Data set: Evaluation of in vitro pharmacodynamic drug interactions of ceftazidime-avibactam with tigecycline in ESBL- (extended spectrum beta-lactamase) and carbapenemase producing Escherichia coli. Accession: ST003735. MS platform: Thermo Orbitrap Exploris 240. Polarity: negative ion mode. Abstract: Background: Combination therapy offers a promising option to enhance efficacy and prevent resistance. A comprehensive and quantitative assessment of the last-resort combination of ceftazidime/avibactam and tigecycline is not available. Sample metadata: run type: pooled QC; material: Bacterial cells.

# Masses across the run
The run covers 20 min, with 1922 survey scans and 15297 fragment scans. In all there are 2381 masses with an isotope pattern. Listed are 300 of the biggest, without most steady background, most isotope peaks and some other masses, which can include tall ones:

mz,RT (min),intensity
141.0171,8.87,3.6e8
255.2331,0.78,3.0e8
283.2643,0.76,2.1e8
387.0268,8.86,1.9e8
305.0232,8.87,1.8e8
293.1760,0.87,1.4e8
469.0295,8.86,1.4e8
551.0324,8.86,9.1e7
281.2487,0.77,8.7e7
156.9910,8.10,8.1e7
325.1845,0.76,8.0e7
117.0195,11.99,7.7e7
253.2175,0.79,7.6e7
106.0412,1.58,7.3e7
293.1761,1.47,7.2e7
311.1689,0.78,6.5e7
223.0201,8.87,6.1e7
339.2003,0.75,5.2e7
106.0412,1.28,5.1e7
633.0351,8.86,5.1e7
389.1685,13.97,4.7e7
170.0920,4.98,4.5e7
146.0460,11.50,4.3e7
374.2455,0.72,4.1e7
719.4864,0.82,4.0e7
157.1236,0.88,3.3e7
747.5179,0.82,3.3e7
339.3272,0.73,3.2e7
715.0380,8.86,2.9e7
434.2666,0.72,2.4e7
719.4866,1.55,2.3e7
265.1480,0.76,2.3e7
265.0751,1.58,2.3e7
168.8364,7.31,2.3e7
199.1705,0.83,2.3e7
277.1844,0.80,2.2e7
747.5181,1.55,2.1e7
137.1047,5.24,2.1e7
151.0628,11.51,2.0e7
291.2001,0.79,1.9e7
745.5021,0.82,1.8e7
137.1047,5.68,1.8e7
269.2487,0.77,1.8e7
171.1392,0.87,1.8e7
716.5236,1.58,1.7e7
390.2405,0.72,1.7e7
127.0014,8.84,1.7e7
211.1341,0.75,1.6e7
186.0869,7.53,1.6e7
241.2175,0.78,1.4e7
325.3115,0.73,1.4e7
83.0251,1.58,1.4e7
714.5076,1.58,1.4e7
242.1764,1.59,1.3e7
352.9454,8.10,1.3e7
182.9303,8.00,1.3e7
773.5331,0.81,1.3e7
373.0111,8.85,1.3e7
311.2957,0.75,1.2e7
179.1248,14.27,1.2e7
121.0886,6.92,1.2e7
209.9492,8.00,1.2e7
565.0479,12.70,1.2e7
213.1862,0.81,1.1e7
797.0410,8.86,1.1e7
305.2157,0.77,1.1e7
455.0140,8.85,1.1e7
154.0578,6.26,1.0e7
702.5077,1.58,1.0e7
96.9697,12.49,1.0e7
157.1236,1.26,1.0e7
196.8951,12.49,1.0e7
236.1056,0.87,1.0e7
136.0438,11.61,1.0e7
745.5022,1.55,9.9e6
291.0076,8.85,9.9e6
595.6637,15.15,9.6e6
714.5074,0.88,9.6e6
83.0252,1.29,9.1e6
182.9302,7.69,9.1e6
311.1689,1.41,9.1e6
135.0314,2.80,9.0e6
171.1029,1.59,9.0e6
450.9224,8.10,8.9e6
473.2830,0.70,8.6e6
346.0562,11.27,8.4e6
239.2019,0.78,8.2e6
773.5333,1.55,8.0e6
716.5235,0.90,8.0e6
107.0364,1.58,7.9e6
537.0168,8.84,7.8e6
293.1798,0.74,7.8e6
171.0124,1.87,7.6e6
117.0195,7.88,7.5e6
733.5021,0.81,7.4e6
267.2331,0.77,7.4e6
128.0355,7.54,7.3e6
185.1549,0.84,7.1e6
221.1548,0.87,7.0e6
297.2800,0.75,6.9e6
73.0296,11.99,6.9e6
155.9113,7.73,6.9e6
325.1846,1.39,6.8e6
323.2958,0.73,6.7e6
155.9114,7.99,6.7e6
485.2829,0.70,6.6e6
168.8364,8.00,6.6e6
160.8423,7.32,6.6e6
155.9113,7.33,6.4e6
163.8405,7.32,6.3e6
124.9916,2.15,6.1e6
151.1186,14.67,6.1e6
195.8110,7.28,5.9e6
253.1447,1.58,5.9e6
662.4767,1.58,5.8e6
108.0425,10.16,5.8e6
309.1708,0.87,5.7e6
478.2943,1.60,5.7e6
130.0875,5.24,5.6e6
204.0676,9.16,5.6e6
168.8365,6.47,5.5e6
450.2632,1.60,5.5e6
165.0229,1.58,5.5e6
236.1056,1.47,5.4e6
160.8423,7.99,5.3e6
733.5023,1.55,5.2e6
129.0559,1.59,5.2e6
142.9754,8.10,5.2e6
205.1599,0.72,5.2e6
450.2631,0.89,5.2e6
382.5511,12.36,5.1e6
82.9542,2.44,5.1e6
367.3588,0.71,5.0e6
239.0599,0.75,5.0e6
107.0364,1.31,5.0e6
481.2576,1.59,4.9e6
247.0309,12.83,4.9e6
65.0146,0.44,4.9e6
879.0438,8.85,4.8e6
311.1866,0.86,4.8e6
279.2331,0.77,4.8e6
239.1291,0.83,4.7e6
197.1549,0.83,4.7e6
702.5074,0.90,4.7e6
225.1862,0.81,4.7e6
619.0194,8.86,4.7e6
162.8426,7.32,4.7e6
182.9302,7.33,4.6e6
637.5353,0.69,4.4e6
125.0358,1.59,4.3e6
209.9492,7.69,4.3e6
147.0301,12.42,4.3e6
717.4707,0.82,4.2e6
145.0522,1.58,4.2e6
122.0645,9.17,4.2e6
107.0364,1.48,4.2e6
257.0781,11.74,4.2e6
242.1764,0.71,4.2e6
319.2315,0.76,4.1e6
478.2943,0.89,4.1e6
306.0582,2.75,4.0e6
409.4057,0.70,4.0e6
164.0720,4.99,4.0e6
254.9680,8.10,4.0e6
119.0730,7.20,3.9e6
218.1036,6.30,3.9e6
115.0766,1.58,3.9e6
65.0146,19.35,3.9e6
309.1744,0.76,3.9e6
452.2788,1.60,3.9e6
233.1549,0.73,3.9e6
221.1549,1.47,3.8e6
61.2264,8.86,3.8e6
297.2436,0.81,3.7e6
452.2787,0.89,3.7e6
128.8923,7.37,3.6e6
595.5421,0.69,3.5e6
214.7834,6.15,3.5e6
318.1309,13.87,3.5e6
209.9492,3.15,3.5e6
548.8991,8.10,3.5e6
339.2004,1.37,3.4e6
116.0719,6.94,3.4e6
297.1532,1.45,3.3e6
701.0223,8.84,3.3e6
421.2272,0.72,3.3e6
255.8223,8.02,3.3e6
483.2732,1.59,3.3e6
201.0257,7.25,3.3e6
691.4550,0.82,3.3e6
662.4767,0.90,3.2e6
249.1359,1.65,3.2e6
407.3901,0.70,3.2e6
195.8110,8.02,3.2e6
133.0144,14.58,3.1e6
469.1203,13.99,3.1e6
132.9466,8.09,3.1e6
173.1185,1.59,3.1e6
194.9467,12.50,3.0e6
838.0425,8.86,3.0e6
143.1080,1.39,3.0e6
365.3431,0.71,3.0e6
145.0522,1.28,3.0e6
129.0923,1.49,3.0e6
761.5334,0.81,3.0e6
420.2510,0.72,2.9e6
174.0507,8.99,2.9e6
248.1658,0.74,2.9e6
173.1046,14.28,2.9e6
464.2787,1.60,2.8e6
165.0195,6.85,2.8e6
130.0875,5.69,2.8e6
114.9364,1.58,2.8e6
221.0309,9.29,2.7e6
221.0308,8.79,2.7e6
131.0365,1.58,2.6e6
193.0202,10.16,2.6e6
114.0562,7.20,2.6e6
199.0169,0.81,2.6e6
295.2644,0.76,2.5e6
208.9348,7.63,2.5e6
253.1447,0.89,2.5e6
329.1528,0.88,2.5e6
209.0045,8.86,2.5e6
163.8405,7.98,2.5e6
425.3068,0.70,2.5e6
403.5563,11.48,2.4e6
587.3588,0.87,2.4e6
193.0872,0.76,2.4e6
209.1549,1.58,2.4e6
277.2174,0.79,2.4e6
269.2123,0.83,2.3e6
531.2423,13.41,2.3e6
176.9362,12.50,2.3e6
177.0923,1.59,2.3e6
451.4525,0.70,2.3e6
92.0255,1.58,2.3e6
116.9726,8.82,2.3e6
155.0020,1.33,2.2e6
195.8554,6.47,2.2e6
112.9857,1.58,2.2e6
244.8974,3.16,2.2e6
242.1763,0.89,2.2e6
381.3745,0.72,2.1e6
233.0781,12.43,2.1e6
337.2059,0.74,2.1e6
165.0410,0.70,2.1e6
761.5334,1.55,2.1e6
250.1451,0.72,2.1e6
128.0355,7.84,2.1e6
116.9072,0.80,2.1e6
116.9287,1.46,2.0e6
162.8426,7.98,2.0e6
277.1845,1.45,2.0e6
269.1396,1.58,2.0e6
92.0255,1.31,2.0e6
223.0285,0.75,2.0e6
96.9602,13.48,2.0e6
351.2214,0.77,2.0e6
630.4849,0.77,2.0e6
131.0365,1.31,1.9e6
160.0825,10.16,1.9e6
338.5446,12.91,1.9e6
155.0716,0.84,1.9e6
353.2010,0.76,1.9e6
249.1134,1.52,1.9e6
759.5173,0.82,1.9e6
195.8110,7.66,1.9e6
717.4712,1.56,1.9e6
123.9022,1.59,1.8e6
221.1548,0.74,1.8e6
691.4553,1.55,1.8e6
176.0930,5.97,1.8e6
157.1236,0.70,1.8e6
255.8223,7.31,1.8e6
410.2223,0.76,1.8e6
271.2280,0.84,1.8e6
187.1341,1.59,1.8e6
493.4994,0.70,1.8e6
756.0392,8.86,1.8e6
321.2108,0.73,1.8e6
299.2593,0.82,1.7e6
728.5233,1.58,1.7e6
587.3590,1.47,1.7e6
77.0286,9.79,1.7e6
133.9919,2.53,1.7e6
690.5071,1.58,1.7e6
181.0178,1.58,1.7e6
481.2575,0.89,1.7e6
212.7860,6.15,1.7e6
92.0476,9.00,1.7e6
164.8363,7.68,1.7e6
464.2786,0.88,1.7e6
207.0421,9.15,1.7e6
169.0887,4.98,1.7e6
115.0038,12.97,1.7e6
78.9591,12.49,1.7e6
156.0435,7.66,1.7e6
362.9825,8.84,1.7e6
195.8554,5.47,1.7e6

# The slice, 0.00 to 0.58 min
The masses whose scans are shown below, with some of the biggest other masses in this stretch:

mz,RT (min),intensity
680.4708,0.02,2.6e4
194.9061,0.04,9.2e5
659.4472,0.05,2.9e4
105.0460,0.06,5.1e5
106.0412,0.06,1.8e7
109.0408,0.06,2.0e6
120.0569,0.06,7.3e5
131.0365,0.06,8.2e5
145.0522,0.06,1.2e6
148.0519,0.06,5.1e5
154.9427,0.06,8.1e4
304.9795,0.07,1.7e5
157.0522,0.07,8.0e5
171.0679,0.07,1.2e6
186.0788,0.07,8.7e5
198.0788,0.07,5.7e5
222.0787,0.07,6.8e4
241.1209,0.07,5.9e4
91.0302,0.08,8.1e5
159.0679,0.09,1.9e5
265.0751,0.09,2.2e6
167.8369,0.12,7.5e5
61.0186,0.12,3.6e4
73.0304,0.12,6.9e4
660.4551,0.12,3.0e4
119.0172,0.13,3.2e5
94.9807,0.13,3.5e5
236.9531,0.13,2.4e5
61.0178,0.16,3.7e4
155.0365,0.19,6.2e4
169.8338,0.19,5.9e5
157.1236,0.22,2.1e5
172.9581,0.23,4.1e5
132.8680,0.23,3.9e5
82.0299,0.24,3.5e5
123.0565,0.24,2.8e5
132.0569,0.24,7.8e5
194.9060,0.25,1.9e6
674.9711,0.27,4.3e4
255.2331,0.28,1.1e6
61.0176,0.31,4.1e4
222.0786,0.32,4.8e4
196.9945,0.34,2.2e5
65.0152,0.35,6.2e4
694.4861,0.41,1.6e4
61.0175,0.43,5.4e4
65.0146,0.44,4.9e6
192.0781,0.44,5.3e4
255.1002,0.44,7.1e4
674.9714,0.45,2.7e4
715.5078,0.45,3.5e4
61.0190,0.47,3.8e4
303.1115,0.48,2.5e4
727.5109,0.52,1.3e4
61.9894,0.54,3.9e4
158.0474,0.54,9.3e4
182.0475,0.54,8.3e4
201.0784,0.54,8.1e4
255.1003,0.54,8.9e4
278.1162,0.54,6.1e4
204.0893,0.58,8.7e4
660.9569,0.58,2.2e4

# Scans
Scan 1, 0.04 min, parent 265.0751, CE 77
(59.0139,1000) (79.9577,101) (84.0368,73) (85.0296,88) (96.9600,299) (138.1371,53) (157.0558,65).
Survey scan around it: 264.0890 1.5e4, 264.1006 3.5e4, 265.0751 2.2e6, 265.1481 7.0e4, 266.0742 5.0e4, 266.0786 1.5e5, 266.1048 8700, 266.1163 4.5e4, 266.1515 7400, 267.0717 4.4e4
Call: Ion formula probably C10H17O6S-. A better scan would help confirm this. Estimated probability 0.87.
Assigned peaks: 96.9600 HO4S- loss of C10H16O2 | 85.0296 C4H5O2- loss of C6H12O4S | 59.0139 C2H3O2-

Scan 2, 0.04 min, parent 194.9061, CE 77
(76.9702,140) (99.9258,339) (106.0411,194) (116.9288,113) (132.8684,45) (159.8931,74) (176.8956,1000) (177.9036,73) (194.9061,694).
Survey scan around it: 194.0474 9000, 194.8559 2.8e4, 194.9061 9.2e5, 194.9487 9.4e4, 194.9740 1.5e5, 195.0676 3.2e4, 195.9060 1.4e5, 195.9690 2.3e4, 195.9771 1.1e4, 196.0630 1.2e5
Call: Reads as inorganic or metal-containing ion. Estimated probability 0.80.

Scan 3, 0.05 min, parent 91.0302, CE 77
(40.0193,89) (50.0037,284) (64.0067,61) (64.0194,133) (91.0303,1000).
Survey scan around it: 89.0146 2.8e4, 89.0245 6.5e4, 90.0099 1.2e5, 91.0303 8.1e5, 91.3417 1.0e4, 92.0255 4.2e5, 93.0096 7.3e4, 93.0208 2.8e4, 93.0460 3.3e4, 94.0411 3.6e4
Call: Composition C5H3N2-; not identified further. Estimated probability 1.00.
Assigned peaks: 91.0303 C5H3N2- (precursor) | 64.0194 C4H2N- loss of HCN | 64.0067 C3N2-• | 50.0037 C3N- loss of C2H3N

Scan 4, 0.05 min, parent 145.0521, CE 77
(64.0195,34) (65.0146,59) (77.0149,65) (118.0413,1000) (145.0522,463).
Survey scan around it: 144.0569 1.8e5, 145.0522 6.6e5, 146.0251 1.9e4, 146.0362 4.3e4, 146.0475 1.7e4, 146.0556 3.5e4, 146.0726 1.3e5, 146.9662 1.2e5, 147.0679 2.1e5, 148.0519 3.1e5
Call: Likely formula C7H6N4 ([M-H]-, ion C7H5N4-). Estimated probability 0.99.
Assigned peaks: 145.0522 C7H5N4- (precursor) | 118.0413 C6H4N3- loss of HCN | 77.0149 C4HN2- loss of C3H4N2 | 65.0146 C3HN2- loss of C4H4N2

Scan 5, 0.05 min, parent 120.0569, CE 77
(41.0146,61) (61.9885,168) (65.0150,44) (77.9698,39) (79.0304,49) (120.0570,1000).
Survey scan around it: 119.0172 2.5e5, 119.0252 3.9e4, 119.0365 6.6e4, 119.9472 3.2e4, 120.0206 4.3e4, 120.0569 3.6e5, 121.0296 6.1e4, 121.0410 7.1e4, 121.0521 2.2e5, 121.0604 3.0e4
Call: Composition C6H6N3-; not identified further.

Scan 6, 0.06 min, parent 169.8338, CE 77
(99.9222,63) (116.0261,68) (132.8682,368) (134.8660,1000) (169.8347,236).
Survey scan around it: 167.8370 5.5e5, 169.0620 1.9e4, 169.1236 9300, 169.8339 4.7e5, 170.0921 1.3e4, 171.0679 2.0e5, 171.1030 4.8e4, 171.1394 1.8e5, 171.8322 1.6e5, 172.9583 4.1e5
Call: Reads as inorganic or metal-containing ion. Estimated probability 0.65.

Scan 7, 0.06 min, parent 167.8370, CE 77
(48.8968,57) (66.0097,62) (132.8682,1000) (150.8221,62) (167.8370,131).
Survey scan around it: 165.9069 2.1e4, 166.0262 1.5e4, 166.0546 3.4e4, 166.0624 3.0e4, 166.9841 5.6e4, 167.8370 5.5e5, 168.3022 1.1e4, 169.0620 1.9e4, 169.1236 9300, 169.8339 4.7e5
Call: Reads as inorganic or metal-containing ion. Estimated probability 0.65.

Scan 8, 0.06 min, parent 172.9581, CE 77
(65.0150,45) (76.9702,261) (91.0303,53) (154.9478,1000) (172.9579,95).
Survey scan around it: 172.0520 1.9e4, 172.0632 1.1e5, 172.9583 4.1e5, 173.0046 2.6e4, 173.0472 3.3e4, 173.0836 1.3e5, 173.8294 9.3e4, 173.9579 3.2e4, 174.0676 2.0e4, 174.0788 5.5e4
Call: Composition C2H5O5S2-; not identified further. A better scan would help confirm this. Estimated probability 0.91.
Assigned peaks: 172.9579 C2H5O5S2- (precursor) | 154.9478 C2H3O4S2- loss of H2O | 76.9702 CHO2S- loss of CH4O3S

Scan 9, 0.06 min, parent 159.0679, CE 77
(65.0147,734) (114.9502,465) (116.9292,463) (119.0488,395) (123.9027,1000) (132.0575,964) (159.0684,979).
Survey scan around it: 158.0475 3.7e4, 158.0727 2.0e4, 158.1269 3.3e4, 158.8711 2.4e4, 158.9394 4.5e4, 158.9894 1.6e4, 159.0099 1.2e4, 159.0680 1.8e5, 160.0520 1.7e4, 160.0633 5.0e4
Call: Likely formula C8H8N4 ([M-H]-, ion C8H7N4-). A better scan would help confirm this. Estimated probability 0.72.
Assigned peaks: 159.0684 C8H7N4- (precursor) | 132.0575 C7H6N3- loss of HCN | 119.0488 C6H5N3-• | 65.0147 C3HN2- loss of C5H6N2

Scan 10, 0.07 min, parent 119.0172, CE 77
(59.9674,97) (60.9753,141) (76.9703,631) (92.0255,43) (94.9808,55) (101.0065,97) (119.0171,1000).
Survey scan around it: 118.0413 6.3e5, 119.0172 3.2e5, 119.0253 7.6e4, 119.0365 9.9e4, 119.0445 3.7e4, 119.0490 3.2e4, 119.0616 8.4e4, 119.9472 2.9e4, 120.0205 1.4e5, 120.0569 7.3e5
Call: Losses from the precursor: C3H6 to 76.9703. Formula: undetermined. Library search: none. The spectrum may be mixed.

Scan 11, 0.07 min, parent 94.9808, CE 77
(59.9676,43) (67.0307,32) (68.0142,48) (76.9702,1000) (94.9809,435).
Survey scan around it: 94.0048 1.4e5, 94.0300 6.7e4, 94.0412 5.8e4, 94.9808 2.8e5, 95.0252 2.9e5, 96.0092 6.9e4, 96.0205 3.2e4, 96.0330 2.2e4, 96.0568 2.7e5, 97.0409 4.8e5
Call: Composition CH3O3S-; not identified further. A better scan would help confirm this. Estimated probability 0.98. The spectrum may be mixed.
Chance of each structure for CH4O3S [M-H]-: Methanesulfonic acid, CS(=O)(=O)O, p=0.22 | C=S(=O)(O)O, p=0.05 | hydroxymethanesulfinic acid, O=S(O)CO, p=0.03 | none of these, p=0.70
Assigned peaks: 94.9809 CH3O3S- (precursor) | 76.9702 CHO2S- loss of H2O

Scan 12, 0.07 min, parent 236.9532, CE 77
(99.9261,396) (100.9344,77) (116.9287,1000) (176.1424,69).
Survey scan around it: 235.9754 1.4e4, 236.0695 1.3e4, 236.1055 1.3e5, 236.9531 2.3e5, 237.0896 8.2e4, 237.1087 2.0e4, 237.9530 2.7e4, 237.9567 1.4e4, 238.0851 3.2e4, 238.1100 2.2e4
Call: Reads as inorganic or metal-containing ion. A better scan would help confirm this. Estimated probability 0.78.

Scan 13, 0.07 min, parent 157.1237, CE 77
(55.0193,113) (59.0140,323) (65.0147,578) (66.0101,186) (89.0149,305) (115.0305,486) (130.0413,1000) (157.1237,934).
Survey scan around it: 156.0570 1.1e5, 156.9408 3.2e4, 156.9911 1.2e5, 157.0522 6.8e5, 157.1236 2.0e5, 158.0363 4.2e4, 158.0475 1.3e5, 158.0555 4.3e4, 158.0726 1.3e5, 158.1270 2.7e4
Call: Likely formula C9H18O2 ([M-H]-, ion C9H17O2-). Some main peaks are unassigned, so the spectrum may be mixed. The spectrum may be mixed.

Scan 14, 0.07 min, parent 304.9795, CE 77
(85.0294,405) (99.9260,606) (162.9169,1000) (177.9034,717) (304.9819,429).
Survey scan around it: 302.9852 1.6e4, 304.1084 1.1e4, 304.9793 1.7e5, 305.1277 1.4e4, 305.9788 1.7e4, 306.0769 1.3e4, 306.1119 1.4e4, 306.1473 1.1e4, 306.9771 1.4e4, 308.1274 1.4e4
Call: Reads as inorganic or metal-containing ion. Estimated probability 0.80.

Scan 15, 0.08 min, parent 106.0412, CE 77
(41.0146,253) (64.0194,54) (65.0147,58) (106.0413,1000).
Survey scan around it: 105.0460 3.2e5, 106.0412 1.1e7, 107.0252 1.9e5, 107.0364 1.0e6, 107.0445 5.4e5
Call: Composition C5H4N3-; not identified further. Estimated probability 1.00.
Assigned peaks: 106.0413 C5H4N3- (precursor) | 65.0147 C3HN2- loss of C2H3N | 64.0194 C4H2N- loss of CH2N2

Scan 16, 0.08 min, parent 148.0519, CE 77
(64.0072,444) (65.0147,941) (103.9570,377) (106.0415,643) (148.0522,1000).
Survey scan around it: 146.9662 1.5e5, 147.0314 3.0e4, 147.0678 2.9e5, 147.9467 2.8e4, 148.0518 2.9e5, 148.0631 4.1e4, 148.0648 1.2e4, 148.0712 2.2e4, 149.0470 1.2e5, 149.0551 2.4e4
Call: Likely formula C7H7N3O ([M-H]-, ion C7H6N3O-). Estimated probability 0.90.
Chance of each structure for C7H7N3O [M-H]-: 7-methyl-8H-imidazo[1,2-a]pyrimidin-5-one, Cc1cc(=O)n2ccnc2[nH]1, p=0.08 | 1-(2-oxopropyl)pyrazole-4-carbonitrile, CC(=O)Cn1cc(C#N)cn1, p=0.05 | 5-methyl-1H-pyrazolo[1,5-a]pyrimidin-7-one, Cc1cc(=O)n2[nH]ccc2n1, p=0.03 | none of these, p=0.84
Assigned peaks: 148.0522 C7H6N3O- (precursor) | 106.0415 C5H4N3- loss of C2H2O | 65.0147 C3HN2- loss of C4H5NO | 64.0072 C3N2-•

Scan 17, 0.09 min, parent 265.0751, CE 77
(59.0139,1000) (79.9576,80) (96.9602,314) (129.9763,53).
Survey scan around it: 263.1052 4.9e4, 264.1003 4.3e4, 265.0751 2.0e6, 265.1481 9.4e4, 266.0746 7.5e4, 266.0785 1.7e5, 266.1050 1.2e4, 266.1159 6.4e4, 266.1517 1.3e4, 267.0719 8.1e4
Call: Ion formula probably C10H17O6S-. A better scan would help confirm this. Estimated probability 0.87.
Assigned peaks: 96.9602 HO4S- loss of C10H16O2 | 59.0139 C2H3O2-

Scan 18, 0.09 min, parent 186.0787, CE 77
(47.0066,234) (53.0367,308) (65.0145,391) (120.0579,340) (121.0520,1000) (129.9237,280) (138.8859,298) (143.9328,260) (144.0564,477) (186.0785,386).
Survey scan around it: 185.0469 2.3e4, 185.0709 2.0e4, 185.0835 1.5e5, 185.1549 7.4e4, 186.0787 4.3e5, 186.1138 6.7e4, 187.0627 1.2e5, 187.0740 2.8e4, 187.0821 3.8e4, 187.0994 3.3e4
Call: Likely formula C9H9N5 ([M-H]-, ion C9H8N5-). Estimated probability 0.75.
Chance of each structure for C9H9N5 [M-H]-: 6-pyrazol-1-ylpyridine-3-carboximidamide, N=C(N)c1ccc(-n2cccn2)nc1, p=0.12 | none of these, p=0.88
Assigned peaks: 186.0785 C9H8N5- (precursor) | 144.0564 C8H6N3- loss of CH2N2 | 121.0520 C5H5N4- loss of C4H3N | 65.0145 C3HN2- loss of C6H7N3

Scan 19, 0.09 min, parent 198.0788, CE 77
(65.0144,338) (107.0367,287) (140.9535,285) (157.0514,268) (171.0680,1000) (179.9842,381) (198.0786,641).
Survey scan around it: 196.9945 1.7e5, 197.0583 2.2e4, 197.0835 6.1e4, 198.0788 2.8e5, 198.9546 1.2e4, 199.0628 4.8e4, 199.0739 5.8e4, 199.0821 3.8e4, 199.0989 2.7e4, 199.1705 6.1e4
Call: Likely formula C10H9N5 ([M-H]-, ion C10H8N5-). Estimated probability 0.95.
Assigned peaks: 198.0786 C10H8N5- (precursor) | 171.0680 C9H7N4- loss of HCN | 157.0514 C8H5N4- loss of C2H3N | 107.0367 C4H3N4- loss of C6H5N | 65.0144 C3HN2- loss of C7H7N3

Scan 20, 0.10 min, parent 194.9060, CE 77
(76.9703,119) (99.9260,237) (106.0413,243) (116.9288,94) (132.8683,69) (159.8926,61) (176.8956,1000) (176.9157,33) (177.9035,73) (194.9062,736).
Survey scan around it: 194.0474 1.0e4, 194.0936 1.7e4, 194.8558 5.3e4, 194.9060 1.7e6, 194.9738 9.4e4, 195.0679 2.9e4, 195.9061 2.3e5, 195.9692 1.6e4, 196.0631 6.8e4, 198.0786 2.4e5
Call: Reads as inorganic or metal-containing ion. Estimated probability 0.80.

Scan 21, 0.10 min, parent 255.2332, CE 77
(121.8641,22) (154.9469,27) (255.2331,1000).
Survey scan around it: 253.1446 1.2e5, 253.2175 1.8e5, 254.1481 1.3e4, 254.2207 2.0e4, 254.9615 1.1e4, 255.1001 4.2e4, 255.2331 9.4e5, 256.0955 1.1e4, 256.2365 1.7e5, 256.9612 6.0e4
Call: Composition C16H31O2-; not identified further. A better scan would help confirm this.

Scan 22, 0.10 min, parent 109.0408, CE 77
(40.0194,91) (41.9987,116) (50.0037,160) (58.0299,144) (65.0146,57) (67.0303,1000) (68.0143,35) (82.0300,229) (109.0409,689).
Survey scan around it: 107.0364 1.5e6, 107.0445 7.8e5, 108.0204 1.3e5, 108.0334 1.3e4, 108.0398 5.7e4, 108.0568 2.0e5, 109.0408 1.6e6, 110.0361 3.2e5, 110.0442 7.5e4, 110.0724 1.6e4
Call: Likely formula C5H6N2O ([M-H]-, ion C5H5N2O-). Estimated probability 0.99.
Chance of each structure for C5H6N2O [M-H]-: N-[(Z)-2-cyanoethenyl]acetamide, CC(=O)NC=CC#N, p=0.31 | N-(1-cyanoethenyl)acetamide, C=C(C#N)NC(C)=O, p=0.08 | none of these, p=0.61
Assigned peaks: 109.0409 C5H5N2O- (precursor) | 82.0300 C4H4NO- loss of HCN | 67.0303 C3H3N2- loss of C2H2O | 65.0146 C3HN2- loss of C2H4O | 50.0037 C3N- loss of C2H5NO | 41.9987 CNO- loss of C4H5N | 40.0194 C2H2N- loss of C3H3NO

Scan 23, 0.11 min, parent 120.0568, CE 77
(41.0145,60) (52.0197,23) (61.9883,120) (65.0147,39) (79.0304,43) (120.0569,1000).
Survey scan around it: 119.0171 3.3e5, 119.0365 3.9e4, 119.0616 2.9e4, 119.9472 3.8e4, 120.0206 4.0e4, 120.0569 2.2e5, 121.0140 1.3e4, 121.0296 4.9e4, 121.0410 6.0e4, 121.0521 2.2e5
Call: Composition C6H6N3-; not identified further. Estimated probability 0.97.
Assigned peaks: 120.0569 C6H6N3- (precursor) | 79.0304 C4H3N2- loss of C2H3N | 65.0147 C3HN2- loss of C3H5N | 52.0197 C3H2N- loss of C3H4N2

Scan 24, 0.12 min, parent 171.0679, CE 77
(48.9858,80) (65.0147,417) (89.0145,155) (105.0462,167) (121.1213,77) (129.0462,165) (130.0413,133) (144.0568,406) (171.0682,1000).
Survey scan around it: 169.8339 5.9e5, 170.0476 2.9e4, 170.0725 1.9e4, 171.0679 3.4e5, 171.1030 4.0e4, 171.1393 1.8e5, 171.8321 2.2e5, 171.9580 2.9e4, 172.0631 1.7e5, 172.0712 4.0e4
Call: Composition C9H7N4-; not identified further. A better scan would help confirm this. Estimated probability 0.98.
Assigned peaks: 171.0682 C9H7N4- (precursor) | 144.0568 C8H6N3- loss of HCN | 130.0413 C7H4N3- loss of C2H3N | 129.0462 C8H5N2- loss of CH2N2 | 105.0462 C6H5N2- loss of C3H2N2 | 65.0147 C3HN2- loss of C6H6N2

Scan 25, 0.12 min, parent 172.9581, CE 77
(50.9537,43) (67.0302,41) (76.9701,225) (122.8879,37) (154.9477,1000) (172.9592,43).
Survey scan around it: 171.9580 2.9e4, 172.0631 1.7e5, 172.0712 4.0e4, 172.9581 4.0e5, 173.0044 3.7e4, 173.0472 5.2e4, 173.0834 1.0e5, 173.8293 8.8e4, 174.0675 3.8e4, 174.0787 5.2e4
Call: Composition C2H5O5S2-; not identified further. A better scan would help confirm this. Estimated probability 0.91.
Assigned peaks: 172.9592 C2H5O5S2- (precursor) | 154.9477 C2H3O4S2- loss of H2O | 76.9701 CHO2S- loss of CH4O3S

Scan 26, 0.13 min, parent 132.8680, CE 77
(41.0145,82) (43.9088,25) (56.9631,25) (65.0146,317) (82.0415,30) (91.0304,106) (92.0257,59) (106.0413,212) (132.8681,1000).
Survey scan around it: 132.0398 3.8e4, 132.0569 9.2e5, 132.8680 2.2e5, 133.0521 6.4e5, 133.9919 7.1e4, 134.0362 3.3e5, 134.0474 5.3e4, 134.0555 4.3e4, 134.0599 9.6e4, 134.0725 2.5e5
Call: Formula: undetermined. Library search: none. The spectrum may be mixed.

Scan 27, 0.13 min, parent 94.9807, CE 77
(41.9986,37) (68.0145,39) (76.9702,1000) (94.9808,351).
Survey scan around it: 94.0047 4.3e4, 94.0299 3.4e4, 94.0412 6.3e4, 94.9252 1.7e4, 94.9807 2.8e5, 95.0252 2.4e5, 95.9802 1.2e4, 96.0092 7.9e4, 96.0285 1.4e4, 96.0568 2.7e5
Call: Composition CH3O3S-; not identified further. A better scan would help confirm this. Estimated probability 0.98.
Chance of each structure for CH4O3S [M-H]-: Methanesulfonic acid, CS(=O)(=O)O, p=0.26 | C=S(=O)(O)O, p=0.04 | hydroxymethanesulfinic acid, O=S(O)CO, p=0.03 | none of these, p=0.67
Assigned peaks: 94.9808 CH3O3S- (precursor) | 76.9702 CHO2S- loss of H2O

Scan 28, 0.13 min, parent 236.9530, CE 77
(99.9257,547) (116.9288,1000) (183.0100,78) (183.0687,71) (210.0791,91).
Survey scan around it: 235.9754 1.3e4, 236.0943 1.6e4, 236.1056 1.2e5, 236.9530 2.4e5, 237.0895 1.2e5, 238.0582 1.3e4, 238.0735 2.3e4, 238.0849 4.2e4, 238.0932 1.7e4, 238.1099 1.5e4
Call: Reads as inorganic or metal-containing ion. Estimated probability 0.80.

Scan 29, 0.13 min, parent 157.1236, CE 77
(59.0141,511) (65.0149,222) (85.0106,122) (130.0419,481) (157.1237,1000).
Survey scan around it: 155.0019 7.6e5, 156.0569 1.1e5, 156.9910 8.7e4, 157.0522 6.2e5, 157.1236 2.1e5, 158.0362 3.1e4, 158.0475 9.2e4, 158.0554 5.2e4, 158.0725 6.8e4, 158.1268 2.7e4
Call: Likely formula C9H18O2 ([M-H]-, ion C9H17O2-). The spectrum may be mixed.

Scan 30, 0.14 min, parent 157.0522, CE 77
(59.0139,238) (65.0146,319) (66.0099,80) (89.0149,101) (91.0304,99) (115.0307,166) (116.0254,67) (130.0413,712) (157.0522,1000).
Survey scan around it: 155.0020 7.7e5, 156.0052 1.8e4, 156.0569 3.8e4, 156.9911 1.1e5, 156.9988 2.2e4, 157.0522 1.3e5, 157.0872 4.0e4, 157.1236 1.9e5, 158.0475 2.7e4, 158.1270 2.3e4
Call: Likely formula C8H6N4 ([M-H]-, ion C8H5N4-). Estimated probability 0.91.
Chance of each structure for C8H6N4 [M-H]-: [3-(cyanoamino)phenyl]cyanamide, N#CNc1cccc(NC#N)c1, p=0.05 | [2-(cyanoamino)phenyl]cyanamide, N#CNc1ccccc1NC#N, p=0.05 | quinoxaline-2,3-diimine, N=C1N=c2ccccc2=NC1=N, p=0.05 | [4-(cyanoamino)phenyl]cyanamide, N#CNc1ccc(NC#N)cc1, p=0.04 | none of these, p=0.81
Assigned peaks: 157.0522 C8H5N4- (precursor) | 130.0413 C7H4N3- loss of HCN | 91.0304 C5H3N2- loss of C3H2N2 | 65.0146 C3HN2- loss of C5H4N2

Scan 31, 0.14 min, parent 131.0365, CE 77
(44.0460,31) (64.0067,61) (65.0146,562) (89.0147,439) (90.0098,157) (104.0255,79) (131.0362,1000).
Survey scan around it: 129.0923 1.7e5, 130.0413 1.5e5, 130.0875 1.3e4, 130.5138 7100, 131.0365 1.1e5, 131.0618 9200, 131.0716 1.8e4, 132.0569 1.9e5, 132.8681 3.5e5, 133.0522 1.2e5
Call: Composition C6H3N4-; not identified further. Estimated probability 1.00. Class: Organonitrogen compounds.
Assigned peaks: 131.0362 C6H3N4- (precursor) | 90.0098 C4N3- loss of C2H3N | 65.0146 C3HN2- loss of C3H2N2 | 64.0067 C3N2-•

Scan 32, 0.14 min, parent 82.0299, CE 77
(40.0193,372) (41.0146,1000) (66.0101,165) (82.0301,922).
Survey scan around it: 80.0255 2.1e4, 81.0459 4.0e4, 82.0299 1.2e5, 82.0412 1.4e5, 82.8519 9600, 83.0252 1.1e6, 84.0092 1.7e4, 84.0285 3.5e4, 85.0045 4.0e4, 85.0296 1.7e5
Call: Ion formula probably C4H4NO-. A better scan would help confirm this. The spectrum may be mixed.

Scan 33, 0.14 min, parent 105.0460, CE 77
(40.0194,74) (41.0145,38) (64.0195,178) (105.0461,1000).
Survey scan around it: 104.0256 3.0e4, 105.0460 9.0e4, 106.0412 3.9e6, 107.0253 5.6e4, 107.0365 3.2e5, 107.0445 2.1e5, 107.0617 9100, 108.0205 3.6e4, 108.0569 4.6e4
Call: Composition C6H5N2-; not identified further. Estimated probability 0.98.
Assigned peaks: 105.0461 C6H5N2- (precursor) | 64.0195 C4H2N- loss of C2H3N | 40.0194 C2H2N- loss of C4H3N

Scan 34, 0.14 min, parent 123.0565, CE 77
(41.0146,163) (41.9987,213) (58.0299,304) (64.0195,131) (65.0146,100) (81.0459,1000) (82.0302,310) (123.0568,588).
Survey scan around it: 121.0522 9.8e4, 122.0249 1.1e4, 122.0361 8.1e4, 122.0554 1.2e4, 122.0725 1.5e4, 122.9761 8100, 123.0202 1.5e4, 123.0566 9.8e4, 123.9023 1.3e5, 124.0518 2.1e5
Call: Likely formula C6H8N2O ([M-H]-, ion C6H7N2O-). Estimated probability 0.98.
Chance of each structure for C6H8N2O [M-H]-: 2-methyl-4-methylidene-1H-pyrimidin-6-one, C=C1CC(=O)NC(C)=N1, p=0.17 | N-[(E)-1-cyanoprop-1-en-2-yl]acetamide, CC(=O)NC(C)=CC#N, p=0.17 | N-(2H-pyrrol-5-yl)acetamide, CC(=O)NC1=NCC=C1, p=0.17 | none of these, p=0.49
Assigned peaks: 123.0568 C6H7N2O- (precursor) | 82.0302 C4H4NO- loss of C2H3N | 81.0459 C4H5N2- loss of C2H2O | 65.0146 C3HN2- loss of C3H6O | 64.0195 C4H2N- loss of C2H5NO | 58.0299 C2H4NO- loss of C4H3N | 41.9987 CNO- loss of C5H7N

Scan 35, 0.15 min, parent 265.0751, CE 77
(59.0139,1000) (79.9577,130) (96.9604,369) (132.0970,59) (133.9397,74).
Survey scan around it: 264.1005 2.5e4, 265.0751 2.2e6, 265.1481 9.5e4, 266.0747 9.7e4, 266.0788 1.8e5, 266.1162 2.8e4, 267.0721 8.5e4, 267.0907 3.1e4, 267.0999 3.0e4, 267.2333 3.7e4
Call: Ion formula probably C10H17O6S-. A better scan would help confirm this. Estimated probability 0.85.
Assigned peaks: 96.9604 HO4S- loss of C10H16O2 | 59.0139 C2H3O2-

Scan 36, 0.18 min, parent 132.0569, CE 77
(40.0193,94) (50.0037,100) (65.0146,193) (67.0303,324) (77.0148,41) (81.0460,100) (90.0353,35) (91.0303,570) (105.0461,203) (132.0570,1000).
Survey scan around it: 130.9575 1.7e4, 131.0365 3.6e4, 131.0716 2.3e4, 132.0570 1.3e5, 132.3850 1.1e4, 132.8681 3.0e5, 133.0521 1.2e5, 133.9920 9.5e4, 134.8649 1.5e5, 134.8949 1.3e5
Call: Composition C7H6N3-; not identified further. Estimated probability 1.00.
Assigned peaks: 132.0570 C7H6N3- (precursor) | 105.0461 C6H5N2- loss of HCN | 91.0303 C5H3N2- loss of C2H3N | 90.0353 C6H4N- loss of CH2N2 | 77.0148 C4HN2- loss of C3H5N | 67.0303 C3H3N2- loss of C4H3N | 65.0146 C3HN2- loss of C4H5N | 50.0037 C3N- loss of C4H6N2 | 40.0193 C2H2N- loss of C5H4N2

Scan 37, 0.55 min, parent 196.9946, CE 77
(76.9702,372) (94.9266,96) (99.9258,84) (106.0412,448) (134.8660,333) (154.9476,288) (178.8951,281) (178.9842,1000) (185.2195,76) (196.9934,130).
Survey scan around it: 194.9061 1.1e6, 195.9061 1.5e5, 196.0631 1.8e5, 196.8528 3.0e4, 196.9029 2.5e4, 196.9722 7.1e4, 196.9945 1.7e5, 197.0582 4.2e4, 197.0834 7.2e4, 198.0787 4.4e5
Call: Reads as inorganic or metal-containing ion. Estimated probability 0.80. The spectrum may be mixed.

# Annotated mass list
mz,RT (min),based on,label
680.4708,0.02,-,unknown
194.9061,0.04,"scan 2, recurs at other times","probably an inorganic or metal-containing ion (perhaps background, or a peak's tail)"
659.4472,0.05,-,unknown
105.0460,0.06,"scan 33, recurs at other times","C6H5N2- (perhaps background, or a peak's tail)"
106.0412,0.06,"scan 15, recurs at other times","C5H4N3- (perhaps background, or a peak's tail)"
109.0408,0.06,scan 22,probably C5H6N2O [M-H]-
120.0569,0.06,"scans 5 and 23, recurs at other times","probably C6H6N3- (perhaps background, or a peak's tail)"
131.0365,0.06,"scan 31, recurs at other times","C6H3N4- (perhaps background, or a peak's tail)"
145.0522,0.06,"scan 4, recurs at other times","probably C7H6N4 [M-H]- (perhaps background, or a peak's tail)"
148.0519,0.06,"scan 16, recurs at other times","probably C7H7N3O [M-H]- (perhaps background, or a peak's tail)"
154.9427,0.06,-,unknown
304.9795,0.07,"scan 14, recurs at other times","probably an inorganic or metal-containing ion (perhaps background, or a peak's tail)"
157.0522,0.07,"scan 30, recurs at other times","probably C8H6N4 [M-H]- (perhaps background, or a peak's tail)"
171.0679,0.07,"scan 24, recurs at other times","probably C9H7N4- (perhaps background, or a peak's tail)"
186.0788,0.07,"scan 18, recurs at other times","probably C9H9N5 [M-H]- (perhaps background, or a peak's tail)"
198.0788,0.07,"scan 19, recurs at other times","probably C10H9N5 [M-H]- (perhaps background, or a peak's tail)"
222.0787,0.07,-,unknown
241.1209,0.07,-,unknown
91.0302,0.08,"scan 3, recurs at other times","C5H3N2- (perhaps background, or a peak's tail)"
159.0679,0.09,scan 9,probably C8H8N4 [M-H]-
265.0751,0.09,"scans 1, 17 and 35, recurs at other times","tentatively C10H17O6S- (perhaps background, or a peak's tail)"
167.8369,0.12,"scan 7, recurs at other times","probably an inorganic or metal-containing ion (perhaps background, or a peak's tail)"
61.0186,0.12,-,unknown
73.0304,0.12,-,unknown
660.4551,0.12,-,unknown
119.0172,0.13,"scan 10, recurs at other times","unknown (perhaps background, or a peak's tail)"
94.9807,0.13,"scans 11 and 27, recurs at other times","probably CH3O3S- (the spectrum may be mixed) (perhaps background, or a peak's tail)"
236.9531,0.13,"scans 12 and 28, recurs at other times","probably an inorganic or metal-containing ion (perhaps background, or a peak's tail)"
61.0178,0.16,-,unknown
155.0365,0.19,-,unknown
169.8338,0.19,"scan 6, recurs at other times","probably an inorganic or metal-containing ion (perhaps background, or a peak's tail)"
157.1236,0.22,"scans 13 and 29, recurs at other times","probably C9H18O2 [M-H]- (the spectrum may be mixed) (perhaps background, or a peak's tail)"
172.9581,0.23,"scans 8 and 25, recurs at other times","probably C2H5O5S2- (perhaps background, or a peak's tail)"
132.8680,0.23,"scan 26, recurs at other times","unknown (perhaps background, or a peak's tail)"
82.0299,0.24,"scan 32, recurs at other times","tentatively C4H4NO- (the spectrum may be mixed) (perhaps background, or a peak's tail)"
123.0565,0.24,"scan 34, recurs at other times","probably C6H8N2O [M-H]- (perhaps background, or a peak's tail)"
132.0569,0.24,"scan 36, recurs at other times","C7H6N3- (perhaps background, or a peak's tail)"
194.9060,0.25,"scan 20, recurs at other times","probably an inorganic or metal-containing ion (perhaps background, or a peak's tail)"
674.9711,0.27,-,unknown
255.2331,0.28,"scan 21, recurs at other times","probably C16H31O2- (perhaps background, or a peak's tail)"
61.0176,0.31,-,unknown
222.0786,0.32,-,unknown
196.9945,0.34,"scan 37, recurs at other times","probably an inorganic or metal-containing ion (perhaps background, or a peak's tail)"
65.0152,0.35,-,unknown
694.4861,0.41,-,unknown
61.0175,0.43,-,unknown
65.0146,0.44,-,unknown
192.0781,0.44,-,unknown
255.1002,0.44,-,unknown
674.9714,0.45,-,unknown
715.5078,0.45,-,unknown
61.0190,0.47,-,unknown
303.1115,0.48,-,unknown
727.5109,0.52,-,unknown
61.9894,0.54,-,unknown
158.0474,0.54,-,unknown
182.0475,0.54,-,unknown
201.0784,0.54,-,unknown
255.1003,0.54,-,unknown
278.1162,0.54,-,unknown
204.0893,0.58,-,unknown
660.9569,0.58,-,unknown